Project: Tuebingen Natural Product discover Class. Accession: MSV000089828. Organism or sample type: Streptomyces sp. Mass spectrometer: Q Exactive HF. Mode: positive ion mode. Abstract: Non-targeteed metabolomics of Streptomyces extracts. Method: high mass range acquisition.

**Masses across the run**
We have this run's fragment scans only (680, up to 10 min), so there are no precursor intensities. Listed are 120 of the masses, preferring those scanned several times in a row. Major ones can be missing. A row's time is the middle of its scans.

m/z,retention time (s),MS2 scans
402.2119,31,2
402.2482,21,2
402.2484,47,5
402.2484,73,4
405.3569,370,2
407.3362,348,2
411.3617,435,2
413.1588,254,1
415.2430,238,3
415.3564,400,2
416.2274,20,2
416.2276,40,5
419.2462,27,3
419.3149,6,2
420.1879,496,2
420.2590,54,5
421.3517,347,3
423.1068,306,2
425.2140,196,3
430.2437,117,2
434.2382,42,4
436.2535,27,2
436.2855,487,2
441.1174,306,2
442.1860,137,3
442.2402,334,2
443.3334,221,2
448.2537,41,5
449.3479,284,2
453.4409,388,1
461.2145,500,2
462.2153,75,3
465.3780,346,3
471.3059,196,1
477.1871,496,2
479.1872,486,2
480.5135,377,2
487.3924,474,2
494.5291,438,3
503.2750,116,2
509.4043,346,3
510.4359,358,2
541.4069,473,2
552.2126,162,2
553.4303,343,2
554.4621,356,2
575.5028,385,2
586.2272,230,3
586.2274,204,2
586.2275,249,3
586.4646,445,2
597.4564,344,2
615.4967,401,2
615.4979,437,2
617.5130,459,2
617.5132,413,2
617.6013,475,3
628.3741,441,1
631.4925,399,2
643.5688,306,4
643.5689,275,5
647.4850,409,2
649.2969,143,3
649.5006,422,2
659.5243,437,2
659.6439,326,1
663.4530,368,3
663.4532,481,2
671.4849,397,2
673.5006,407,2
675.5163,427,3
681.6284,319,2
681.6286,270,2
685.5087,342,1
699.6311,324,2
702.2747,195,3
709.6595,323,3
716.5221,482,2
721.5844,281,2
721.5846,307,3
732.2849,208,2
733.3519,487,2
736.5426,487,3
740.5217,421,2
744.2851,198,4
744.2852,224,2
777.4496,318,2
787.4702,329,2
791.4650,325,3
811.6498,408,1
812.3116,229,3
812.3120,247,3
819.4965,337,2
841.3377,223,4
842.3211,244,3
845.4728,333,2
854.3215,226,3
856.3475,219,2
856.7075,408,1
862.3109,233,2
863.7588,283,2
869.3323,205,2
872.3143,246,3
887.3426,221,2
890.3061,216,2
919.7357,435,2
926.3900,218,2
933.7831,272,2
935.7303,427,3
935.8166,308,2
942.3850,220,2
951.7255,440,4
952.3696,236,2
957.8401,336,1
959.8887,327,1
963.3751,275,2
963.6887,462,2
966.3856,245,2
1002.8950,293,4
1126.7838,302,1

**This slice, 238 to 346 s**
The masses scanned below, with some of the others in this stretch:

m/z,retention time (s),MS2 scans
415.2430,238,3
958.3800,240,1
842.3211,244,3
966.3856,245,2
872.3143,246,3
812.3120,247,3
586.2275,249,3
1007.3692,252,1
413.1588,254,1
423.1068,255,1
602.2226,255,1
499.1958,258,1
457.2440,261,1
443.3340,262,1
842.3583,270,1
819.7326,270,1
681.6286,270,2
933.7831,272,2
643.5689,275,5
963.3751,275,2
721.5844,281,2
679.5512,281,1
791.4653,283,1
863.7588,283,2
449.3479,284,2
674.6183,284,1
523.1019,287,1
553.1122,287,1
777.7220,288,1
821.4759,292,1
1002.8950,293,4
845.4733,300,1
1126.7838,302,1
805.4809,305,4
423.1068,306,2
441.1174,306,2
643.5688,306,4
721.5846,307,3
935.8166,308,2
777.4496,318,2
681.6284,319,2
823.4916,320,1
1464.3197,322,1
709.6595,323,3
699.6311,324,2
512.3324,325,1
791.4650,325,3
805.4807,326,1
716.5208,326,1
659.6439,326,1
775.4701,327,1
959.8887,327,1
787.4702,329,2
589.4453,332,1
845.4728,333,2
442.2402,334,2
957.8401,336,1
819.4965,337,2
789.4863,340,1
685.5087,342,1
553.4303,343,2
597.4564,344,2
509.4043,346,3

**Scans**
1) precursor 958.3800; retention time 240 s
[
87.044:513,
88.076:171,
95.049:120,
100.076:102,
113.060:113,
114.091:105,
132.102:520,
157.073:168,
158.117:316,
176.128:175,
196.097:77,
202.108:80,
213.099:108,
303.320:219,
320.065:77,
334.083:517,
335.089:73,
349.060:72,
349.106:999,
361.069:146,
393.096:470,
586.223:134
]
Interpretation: Low-mass fragments fit 158.117 C8H16NO2+, 132.102 C6H14NO2+, 114.091 C6H12NO+, 113.060 C6H9O2+, 100.076 C5H10NO+, 95.049 C6H7O+, 88.076 C4H10NO+, 87.044 C4H7O2+. No confident formula. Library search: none.

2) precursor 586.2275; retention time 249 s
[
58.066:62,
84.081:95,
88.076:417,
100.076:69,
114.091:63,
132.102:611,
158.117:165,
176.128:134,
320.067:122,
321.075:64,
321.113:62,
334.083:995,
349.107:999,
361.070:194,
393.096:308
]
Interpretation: Neutral formula C30H35NO11 ([M+H]+); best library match Pyrromycin, SMILES CCC1(O)CC(OC2CC(N(C)C)C(O)C(C)O2)c2c(cc3c(c2O)C(=O)c2c(O)ccc(O)c2C3=O)C1C(=O)OC.
Peak formulas, by exact mass: 393.096: C22H17O7+; 349.107: C21H17O5+; 334.083: C20H14O5+•; 321.113: C20H17O4+; 176.128: C8H18NO3+; 158.117: C8H16NO2+; 132.102: C6H14NO2+; 114.091: C6H12NO+; 100.076: C5H10NO+; 88.076: C4H10NO+; 84.081: C5H10N+; 58.066: C3H8N+

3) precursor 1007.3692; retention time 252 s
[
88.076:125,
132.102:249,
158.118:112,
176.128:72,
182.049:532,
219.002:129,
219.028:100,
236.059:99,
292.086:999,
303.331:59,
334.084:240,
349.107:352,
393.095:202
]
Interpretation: Low-mass fragments fit 158.118 C8H16NO2+, 132.102 C6H14NO2+, 88.076 C4H10NO+. No confident formula. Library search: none.

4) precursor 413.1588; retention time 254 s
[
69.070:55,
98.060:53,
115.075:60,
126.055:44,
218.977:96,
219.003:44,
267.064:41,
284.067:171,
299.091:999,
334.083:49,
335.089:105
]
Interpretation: Low-mass fragments fit 115.075 C6H11O2+, 98.060 C5H8NO+, 69.070 C5H9+. No confident formula. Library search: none.

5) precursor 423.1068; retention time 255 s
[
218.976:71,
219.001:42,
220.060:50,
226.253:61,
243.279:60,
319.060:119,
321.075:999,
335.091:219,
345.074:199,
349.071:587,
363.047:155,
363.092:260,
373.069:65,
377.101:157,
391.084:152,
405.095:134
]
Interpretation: Ion C23H19O8+, likely [M+H]+ of C23H18O8; structure open. Confidence 0.75.
Peak formulas, by exact mass: 349.071: C20H13O6+ (C3H6O2 lost); 335.091: C20H15O5+ (C3H4O3 lost); 321.075: C19H13O5+; 319.060: C19H11O5+

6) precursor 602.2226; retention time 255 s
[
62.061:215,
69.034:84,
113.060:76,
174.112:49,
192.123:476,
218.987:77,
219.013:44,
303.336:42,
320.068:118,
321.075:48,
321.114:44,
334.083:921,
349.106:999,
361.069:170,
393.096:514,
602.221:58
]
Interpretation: Ion C30H36NO12+, likely [M+H]+ of C30H35NO12; structure open.

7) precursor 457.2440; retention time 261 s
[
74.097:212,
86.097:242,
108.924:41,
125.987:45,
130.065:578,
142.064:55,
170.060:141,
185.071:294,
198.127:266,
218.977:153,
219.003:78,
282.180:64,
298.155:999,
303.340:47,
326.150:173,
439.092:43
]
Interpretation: Ion C24H33N4O5+, likely [M+H]+ of C24H32N4O5; structure open. Confidence 0.93. Likely class: Carboxylic acids and derivatives.
Peak formulas, by exact mass: 326.150: C18H20N3O3+; 298.155: C17H20N3O2+; 198.127: C14H16N+; 185.071: C11H9N2O+; 170.060: C11H8NO+; 130.065: C9H8N+; 86.097: C5H12N+; 74.097: C4H12N+

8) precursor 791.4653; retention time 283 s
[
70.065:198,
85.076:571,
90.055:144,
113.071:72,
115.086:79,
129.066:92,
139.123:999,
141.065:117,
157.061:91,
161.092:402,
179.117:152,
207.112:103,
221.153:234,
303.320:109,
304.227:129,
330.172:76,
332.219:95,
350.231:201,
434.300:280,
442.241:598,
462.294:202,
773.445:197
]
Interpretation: Ion formula probably C38H63N8O10+. Confidence 0.68.
Peak formulas, by exact mass: 462.294: C20H40N5O7+; 350.231: C18H30N4O3+•; 330.172: C20H20N5+; 304.227: C19H30NO2+; 207.112: C11H15N2O2+; 179.117: C10H15N2O+; 161.092: C6H13N2O3+; 157.061: C6H9N2O3+; 141.065: C6H9N2O2+; 139.123: C8H15N2+; 129.066: C5H9N2O2+; 115.086: C5H11N2O+; 113.071: C5H9N2O+; 90.055: C3H8NO2+; 85.076: C4H9N2+; 70.065: C4H8N+

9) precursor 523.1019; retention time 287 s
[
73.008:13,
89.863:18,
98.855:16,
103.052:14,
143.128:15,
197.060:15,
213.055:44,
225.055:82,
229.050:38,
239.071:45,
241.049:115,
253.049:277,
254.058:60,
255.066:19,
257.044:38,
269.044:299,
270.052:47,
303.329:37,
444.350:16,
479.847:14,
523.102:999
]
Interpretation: Ion C30H19O9+, likely [M+H]+ of C30H18O9; structure open. Confidence 0.99. Likely class: Isoflavonoids.
Possible structures for C30H18O9 [M+H]+ (probability): O=c1c(-c2ccc(O)c(Oc3ccc(-c4coc5cc(O)cc(O)c5c4=O)cc3)c2)coc2cc(O)ccc12, p=0.10; O=c1c(-c2ccc(Oc3cc(-c4coc5cc(O)cc(O)c5c4=O)ccc3O)cc2)coc2cc(O)ccc12, p=0.09; not listed, p=0.81
Peak formulas, by exact mass: 523.102: precursor; 270.052: C15H10O5+•; 269.044: C15H9O5+; 255.066: C15H11O4+; 254.058: C15H10O4+•; 253.049: C15H9O4+; 241.049: C14H9O4+; 239.071: C15H11O3+; 229.050: C13H9O4+; 225.055: C14H9O3+; 213.055: C13H9O3+; 197.060: C13H9O2+

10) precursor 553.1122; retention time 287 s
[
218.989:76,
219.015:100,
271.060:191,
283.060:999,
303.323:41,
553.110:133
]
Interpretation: Ion formula probably C31H21O10+. Confidence 0.65.
Possible structures for C31H20O10 [M+H]+ (probability): Isocryptomerin, COc1cc2oc(-c3ccc(O)cc3)cc(=O)c2c(O)c1Oc1ccc(-c2cc(=O)c3c(O)cc(O)cc3o2)cc1, p=0.10; Podocarpusflavone A, COc1ccc(-c2cc(=O)c3c(O)cc(O)c(-c4cc(-c5cc(=O)c6c(O)cc(O)cc6o5)ccc4O)c3o2)cc1, p=0.04; not listed, p=0.86
Peak formulas, by exact mass: 553.110: precursor; 283.060: C16H11O5+; 271.060: C15H11O5+; 219.015: C7H7O8+

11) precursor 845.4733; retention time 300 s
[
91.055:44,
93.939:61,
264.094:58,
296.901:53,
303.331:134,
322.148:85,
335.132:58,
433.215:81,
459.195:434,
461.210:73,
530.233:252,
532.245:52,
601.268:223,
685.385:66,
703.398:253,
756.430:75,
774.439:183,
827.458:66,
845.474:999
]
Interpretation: Ion formula probably C39H66N8NaO11+. Confidence 0.56.
Possible structures for C39H66N8O11 [M+Na]+ (probability): CCC(C)CC1CCC(O)(C(C)(O)C(=O)NC2C(=O)N3NCCCC3C(=O)N3NCCCC3C(=O)NCC(=O)N(C)CC(=O)N(C)CC(=O)OC2C(C)C)OC1CC, p=0.18; not listed, p=0.82
Peak formulas, by exact mass: 845.474: precursor; 685.385: C28H54N8NaO10+; 601.268: C22H40N7NaO11+•; 264.094: C7H14N5O6+; 91.055: C7H7+

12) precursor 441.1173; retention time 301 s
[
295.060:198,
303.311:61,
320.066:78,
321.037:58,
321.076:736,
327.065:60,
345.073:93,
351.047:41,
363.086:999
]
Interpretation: Ion C23H21O9+, likely [M+H]+ of C23H20O9; structure open. Confidence 0.98. Likely class: Naphthacenes.
Peak formulas, by exact mass: 363.086: C21H15O6+ (C2H6O3 lost); 327.065: C21H11O4+; 321.076: C19H13O5+; 295.060: C17H11O5+

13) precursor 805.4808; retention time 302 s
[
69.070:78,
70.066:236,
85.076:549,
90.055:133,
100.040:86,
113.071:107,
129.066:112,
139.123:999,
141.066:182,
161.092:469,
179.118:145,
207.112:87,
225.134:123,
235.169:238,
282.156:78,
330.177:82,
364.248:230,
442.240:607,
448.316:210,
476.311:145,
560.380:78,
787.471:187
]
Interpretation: Ion C39H65N8O10+, likely [M+H]+ of C39H64N8O10; structure open. Confidence 0.75.
Peak formulas, by exact mass: 787.471: C39H63N8O9+ (H2O lost); 442.240: C17H36N3O10+; 364.248: C19H32N4O3+•; 235.169: C15H23O2+; 179.118: C10H15N2O+; 161.092: C6H13N2O3+; 141.066: C6H9N2O2+; 139.123: C8H15N2+; 129.066: C5H9N2O2+; 113.071: C5H9N2O+; 100.040: C4H6NO2+; 90.055: C3H8NO2+; 85.076: C4H9N2+; 70.066: C4H8N+; 69.070: C5H9+

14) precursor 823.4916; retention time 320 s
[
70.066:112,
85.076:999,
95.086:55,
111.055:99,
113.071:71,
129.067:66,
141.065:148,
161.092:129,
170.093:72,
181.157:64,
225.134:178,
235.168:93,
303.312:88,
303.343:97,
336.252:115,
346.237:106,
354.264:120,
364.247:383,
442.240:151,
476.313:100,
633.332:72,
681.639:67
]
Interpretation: Ion formula probably C39H67N8O11+. Another ion of the same compound would help confirm this. Confidence 0.69.
Peak formulas, by exact mass: 476.313: C26H42N3O5+; 442.240: C17H36N3O10+; 364.247: C19H32N4O3+•; 354.264: C20H36NO4+; 346.237: C21H32NO3+; 336.252: C16H30N7O+; 303.312: C16H39N4O+; 170.093: C7H12N3O2+; 161.092: C6H13N2O3+; 141.065: C6H9N2O2+; 129.067: C5H9N2O2+; 113.071: C5H9N2O+; 111.055: C5H7N2O+; 95.086: C7H11+; 85.076: C4H9N2+; 70.066: C4H8N+

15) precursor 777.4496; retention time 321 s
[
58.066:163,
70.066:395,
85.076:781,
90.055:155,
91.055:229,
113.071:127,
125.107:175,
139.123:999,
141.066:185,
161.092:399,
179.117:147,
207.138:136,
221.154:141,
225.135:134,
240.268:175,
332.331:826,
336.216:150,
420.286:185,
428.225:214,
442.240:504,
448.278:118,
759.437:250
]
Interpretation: Low-mass fragments fit 161.092 C6H13N2O3+, 141.066 C6H9N2O2+, 139.123 C8H15N2+, 125.107 C7H13N2+, 113.071 C5H9N2O+, 91.055 C7H7+, 90.055 C3H8NO2+, 85.076 C4H9N2+, 70.066 C4H8N+. Often a marker: 91.055 (benzyl or tropylium), 70.066 (proline immonium); isomers are possible. No confident formula. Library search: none.

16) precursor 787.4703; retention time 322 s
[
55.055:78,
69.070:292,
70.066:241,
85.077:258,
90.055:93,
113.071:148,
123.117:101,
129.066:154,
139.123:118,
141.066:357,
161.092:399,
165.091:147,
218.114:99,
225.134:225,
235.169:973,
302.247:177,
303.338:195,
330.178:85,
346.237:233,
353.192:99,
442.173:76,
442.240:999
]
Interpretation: Ion formula probably C39H63N8O9+. Another ion of the same compound would help confirm this. Confidence 0.72.
Peak formulas, by exact mass: 442.173: C21H24N5O6+; 353.192: C14H29N2O8+; 346.237: C19H30N4O2+•; 330.178: C13H24N5O5+; 302.247: C20H32NO+; 235.169: C15H23O2+; 218.114: C8H16N3O4+; 165.091: C10H13O2+; 161.092: C6H13N2O3+; 141.066: C6H9N2O2+; 139.123: C8H15N2+; 129.066: C5H9N2O2+; 123.117: C9H15+; 113.071: C5H9N2O+; 90.055: C3H8NO2+; 85.077: C4H9N2+; 70.066: C4H8N+; 69.070: C5H9+; 55.055: C4H7+

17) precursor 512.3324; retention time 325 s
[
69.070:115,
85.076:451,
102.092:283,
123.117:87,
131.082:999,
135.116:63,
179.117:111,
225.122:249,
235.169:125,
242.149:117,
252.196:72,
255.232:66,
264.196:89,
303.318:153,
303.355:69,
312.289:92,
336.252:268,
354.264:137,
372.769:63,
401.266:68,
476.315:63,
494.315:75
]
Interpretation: Low-mass fragments fit 131.082 C5H11N2O2+, 123.117 C9H15+, 102.092 C5H12NO+, 85.076 C4H9N2+, 69.070 C5H9+. No confident formula. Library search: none.

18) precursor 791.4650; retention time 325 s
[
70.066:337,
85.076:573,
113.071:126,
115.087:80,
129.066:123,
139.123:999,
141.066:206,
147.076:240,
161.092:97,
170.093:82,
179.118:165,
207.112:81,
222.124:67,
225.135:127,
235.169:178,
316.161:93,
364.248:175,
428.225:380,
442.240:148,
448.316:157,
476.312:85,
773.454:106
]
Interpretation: Ion formula probably C38H63N8O10+. Confidence 0.68.
Peak formulas, by exact mass: 476.312: C26H42N3O5+; 442.240: C17H36N3O10+; 364.248: C21H34NO4+; 235.169: C15H23O2+; 222.124: C11H16N3O2+; 179.118: C10H15N2O+; 170.093: C7H12N3O2+; 161.092: C6H13N2O3+; 147.076: C5H11N2O3+; 141.066: C6H9N2O2+; 139.123: C8H15N2+; 129.066: C5H9N2O2+; 115.087: C5H11N2O+; 113.071: C5H9N2O+; 85.076: C4H9N2+; 70.066: C4H8N+

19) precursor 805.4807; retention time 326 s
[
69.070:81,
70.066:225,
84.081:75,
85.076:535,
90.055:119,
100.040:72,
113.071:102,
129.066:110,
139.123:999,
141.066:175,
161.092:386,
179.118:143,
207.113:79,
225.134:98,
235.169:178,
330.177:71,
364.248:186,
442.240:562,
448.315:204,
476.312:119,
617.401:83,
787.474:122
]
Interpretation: Ion C39H65N8O10+, likely [M+H]+ of C39H64N8O10; structure open. Confidence 0.75.
Peak formulas, by exact mass: 787.474: C39H63N8O9+ (H2O lost); 617.401: C31H57N2O10+; 476.312: C26H42N3O5+; 442.240: C17H36N3O10+; 364.248: C21H34NO4+; 330.177: C13H24N5O5+; 235.169: C15H23O2+; 207.113: C11H15N2O2+; 179.118: C10H15N2O+; 161.092: C6H13N2O3+; 141.066: C6H9N2O2+; 139.123: C8H15N2+; 129.066: C5H9N2O2+; 113.071: C5H9N2O+; 100.040: C4H6NO2+; 90.055: C3H8NO2+; 85.076: C4H9N2+; 84.081: C5H10N+; 70.066: C4H8N+; 69.070: C5H9+

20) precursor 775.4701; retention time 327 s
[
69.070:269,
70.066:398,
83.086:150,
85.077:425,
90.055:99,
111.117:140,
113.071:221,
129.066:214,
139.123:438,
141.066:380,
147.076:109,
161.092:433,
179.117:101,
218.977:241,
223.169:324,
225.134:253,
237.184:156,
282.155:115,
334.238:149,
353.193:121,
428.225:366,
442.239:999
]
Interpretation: Low-mass fragments fit 161.092 C6H13N2O3+, 147.076 C5H11N2O3+, 141.066 C6H9N2O2+, 139.123 C8H15N2+, 129.066 C5H9N2O2+, 113.071 C5H9N2O+, 111.117 C8H15+, 90.055 C3H8NO2+, 85.077 C4H9N2+, 83.086 C6H11+, 70.066 C4H8N+, 69.070 C5H9+. Often a marker: 70.066 (proline immonium); isomers are possible. No confident formula. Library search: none.

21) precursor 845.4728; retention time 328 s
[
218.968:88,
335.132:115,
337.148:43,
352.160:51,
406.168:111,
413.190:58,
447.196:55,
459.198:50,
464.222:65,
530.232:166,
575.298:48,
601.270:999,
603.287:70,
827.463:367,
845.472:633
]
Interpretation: Ion formula probably C39H66N8NaO11+. Confidence 0.56.
Possible structures for C39H66N8O11 [M+Na]+ (probability): CCC(C)CC1CCC(O)(C(C)(O)C(=O)NC2C(=O)N3NCCCC3C(=O)N3NCCCC3C(=O)NCC(=O)N(C)CC(=O)N(C)CC(=O)OC2C(C)C)OC1CC, p=0.18; not listed, p=0.82
Peak formulas, by exact mass: 845.472: precursor; 827.463: C39H64N8NaO10+ (H2O lost); 603.287: C25H40N8NaO8+; 601.270: C25H38N8NaO8+; 530.232: C21H37N3NaO11+

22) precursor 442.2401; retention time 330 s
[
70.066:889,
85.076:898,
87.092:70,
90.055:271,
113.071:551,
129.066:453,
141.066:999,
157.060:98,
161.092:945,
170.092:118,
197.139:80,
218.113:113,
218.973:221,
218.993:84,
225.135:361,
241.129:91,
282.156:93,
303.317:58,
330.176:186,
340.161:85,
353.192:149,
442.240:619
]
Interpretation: Low-mass fragments fit 141.066 C6H9N2O2+, 129.066 C5H9N2O2+, 113.071 C5H9N2O+, 90.055 C3H8NO2+, 87.092 C4H11N2+, 85.076 C4H9N2+, 70.066 C4H8N+. Often a marker: 70.066 (proline immonium); isomers are possible. No confident formula. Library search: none.

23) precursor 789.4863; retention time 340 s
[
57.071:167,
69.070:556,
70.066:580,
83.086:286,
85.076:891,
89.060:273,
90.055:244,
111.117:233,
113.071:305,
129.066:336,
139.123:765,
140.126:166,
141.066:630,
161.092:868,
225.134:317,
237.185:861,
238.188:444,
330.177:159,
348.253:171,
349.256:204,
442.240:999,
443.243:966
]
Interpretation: Low-mass fragments fit 161.092 C6H13N2O3+, 141.066 C6H9N2O2+, 139.123 C8H15N2+, 129.066 C5H9N2O2+, 113.071 C5H9N2O+, 111.117 C8H15+, 90.055 C3H8NO2+, 89.060 C4H9O2+, 85.076 C4H9N2+, 83.086 C6H11+, 70.066 C4H8N+, 69.070 C5H9+. Often a marker: 89.060 (polyethylene glycol unit), 70.066 (proline immonium); isomers are possible. No confident formula. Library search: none.

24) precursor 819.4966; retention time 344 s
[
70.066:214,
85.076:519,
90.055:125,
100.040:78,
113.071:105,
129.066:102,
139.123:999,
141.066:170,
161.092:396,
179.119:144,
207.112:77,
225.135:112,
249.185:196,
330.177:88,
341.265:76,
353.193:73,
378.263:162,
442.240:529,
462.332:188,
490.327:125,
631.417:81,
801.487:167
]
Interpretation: Mass differences fit H2O to 801.487. Low-mass fragments fit 161.092 C6H13N2O3+, 141.066 C6H9N2O2+, 139.123 C8H15N2+, 129.066 C5H9N2O2+, 113.071 C5H9N2O+, 100.040 C4H6NO2+, 90.055 C3H8NO2+, 85.076 C4H9N2+, 70.066 C4H8N+. Often a marker: 70.066 (proline immonium); isomers are possible. No confident formula. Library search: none.

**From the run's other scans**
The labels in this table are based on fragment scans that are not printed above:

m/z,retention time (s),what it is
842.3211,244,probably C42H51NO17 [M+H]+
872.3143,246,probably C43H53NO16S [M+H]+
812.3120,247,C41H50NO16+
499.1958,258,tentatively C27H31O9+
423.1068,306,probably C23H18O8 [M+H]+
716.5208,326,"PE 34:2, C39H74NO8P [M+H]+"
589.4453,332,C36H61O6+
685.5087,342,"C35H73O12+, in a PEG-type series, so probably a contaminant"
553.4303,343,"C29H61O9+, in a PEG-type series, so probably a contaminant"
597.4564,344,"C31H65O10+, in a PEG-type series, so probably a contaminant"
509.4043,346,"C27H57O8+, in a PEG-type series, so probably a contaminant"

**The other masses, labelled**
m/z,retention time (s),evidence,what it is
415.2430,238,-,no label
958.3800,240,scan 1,no label
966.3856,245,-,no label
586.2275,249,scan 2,"putatively Pyrromycin, C30H35NO11 [M+H]+"
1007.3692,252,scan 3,no label
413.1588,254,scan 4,no label
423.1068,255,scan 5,probably C23H18O8 [M+H]+
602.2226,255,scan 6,probably C30H35NO12 [M+H]+
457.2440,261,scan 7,probably C24H32N4O5 [M+H]+
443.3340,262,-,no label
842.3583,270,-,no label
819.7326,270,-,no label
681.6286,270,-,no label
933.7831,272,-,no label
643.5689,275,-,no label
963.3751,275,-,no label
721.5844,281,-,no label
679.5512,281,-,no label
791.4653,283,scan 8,tentatively C38H63N8O10+
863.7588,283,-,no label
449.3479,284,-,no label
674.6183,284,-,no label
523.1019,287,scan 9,probably C30H18O9 [M+H]+
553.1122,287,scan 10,tentatively C31H21O10+
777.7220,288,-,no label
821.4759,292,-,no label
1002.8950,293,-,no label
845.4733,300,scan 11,tentatively C39H66N8NaO11+
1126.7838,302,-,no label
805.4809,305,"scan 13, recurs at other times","probably C39H64N8O10 [M+H]+ (perhaps background, or a peak's tail)"
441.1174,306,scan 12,probably C23H20O9 [M+H]+
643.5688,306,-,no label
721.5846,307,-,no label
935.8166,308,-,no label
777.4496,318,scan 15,no label
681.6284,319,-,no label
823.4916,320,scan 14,tentatively C39H67N8O11+
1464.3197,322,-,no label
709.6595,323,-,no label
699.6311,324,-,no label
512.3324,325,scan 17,no label
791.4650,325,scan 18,tentatively C38H63N8O10+
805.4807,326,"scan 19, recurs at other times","probably C39H64N8O10 [M+H]+ (perhaps background, or a peak's tail)"
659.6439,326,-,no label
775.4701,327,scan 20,no label
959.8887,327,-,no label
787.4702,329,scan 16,tentatively C39H63N8O9+
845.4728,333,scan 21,tentatively C39H66N8NaO11+
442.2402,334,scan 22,no label
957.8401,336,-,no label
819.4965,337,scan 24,no label
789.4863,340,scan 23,no label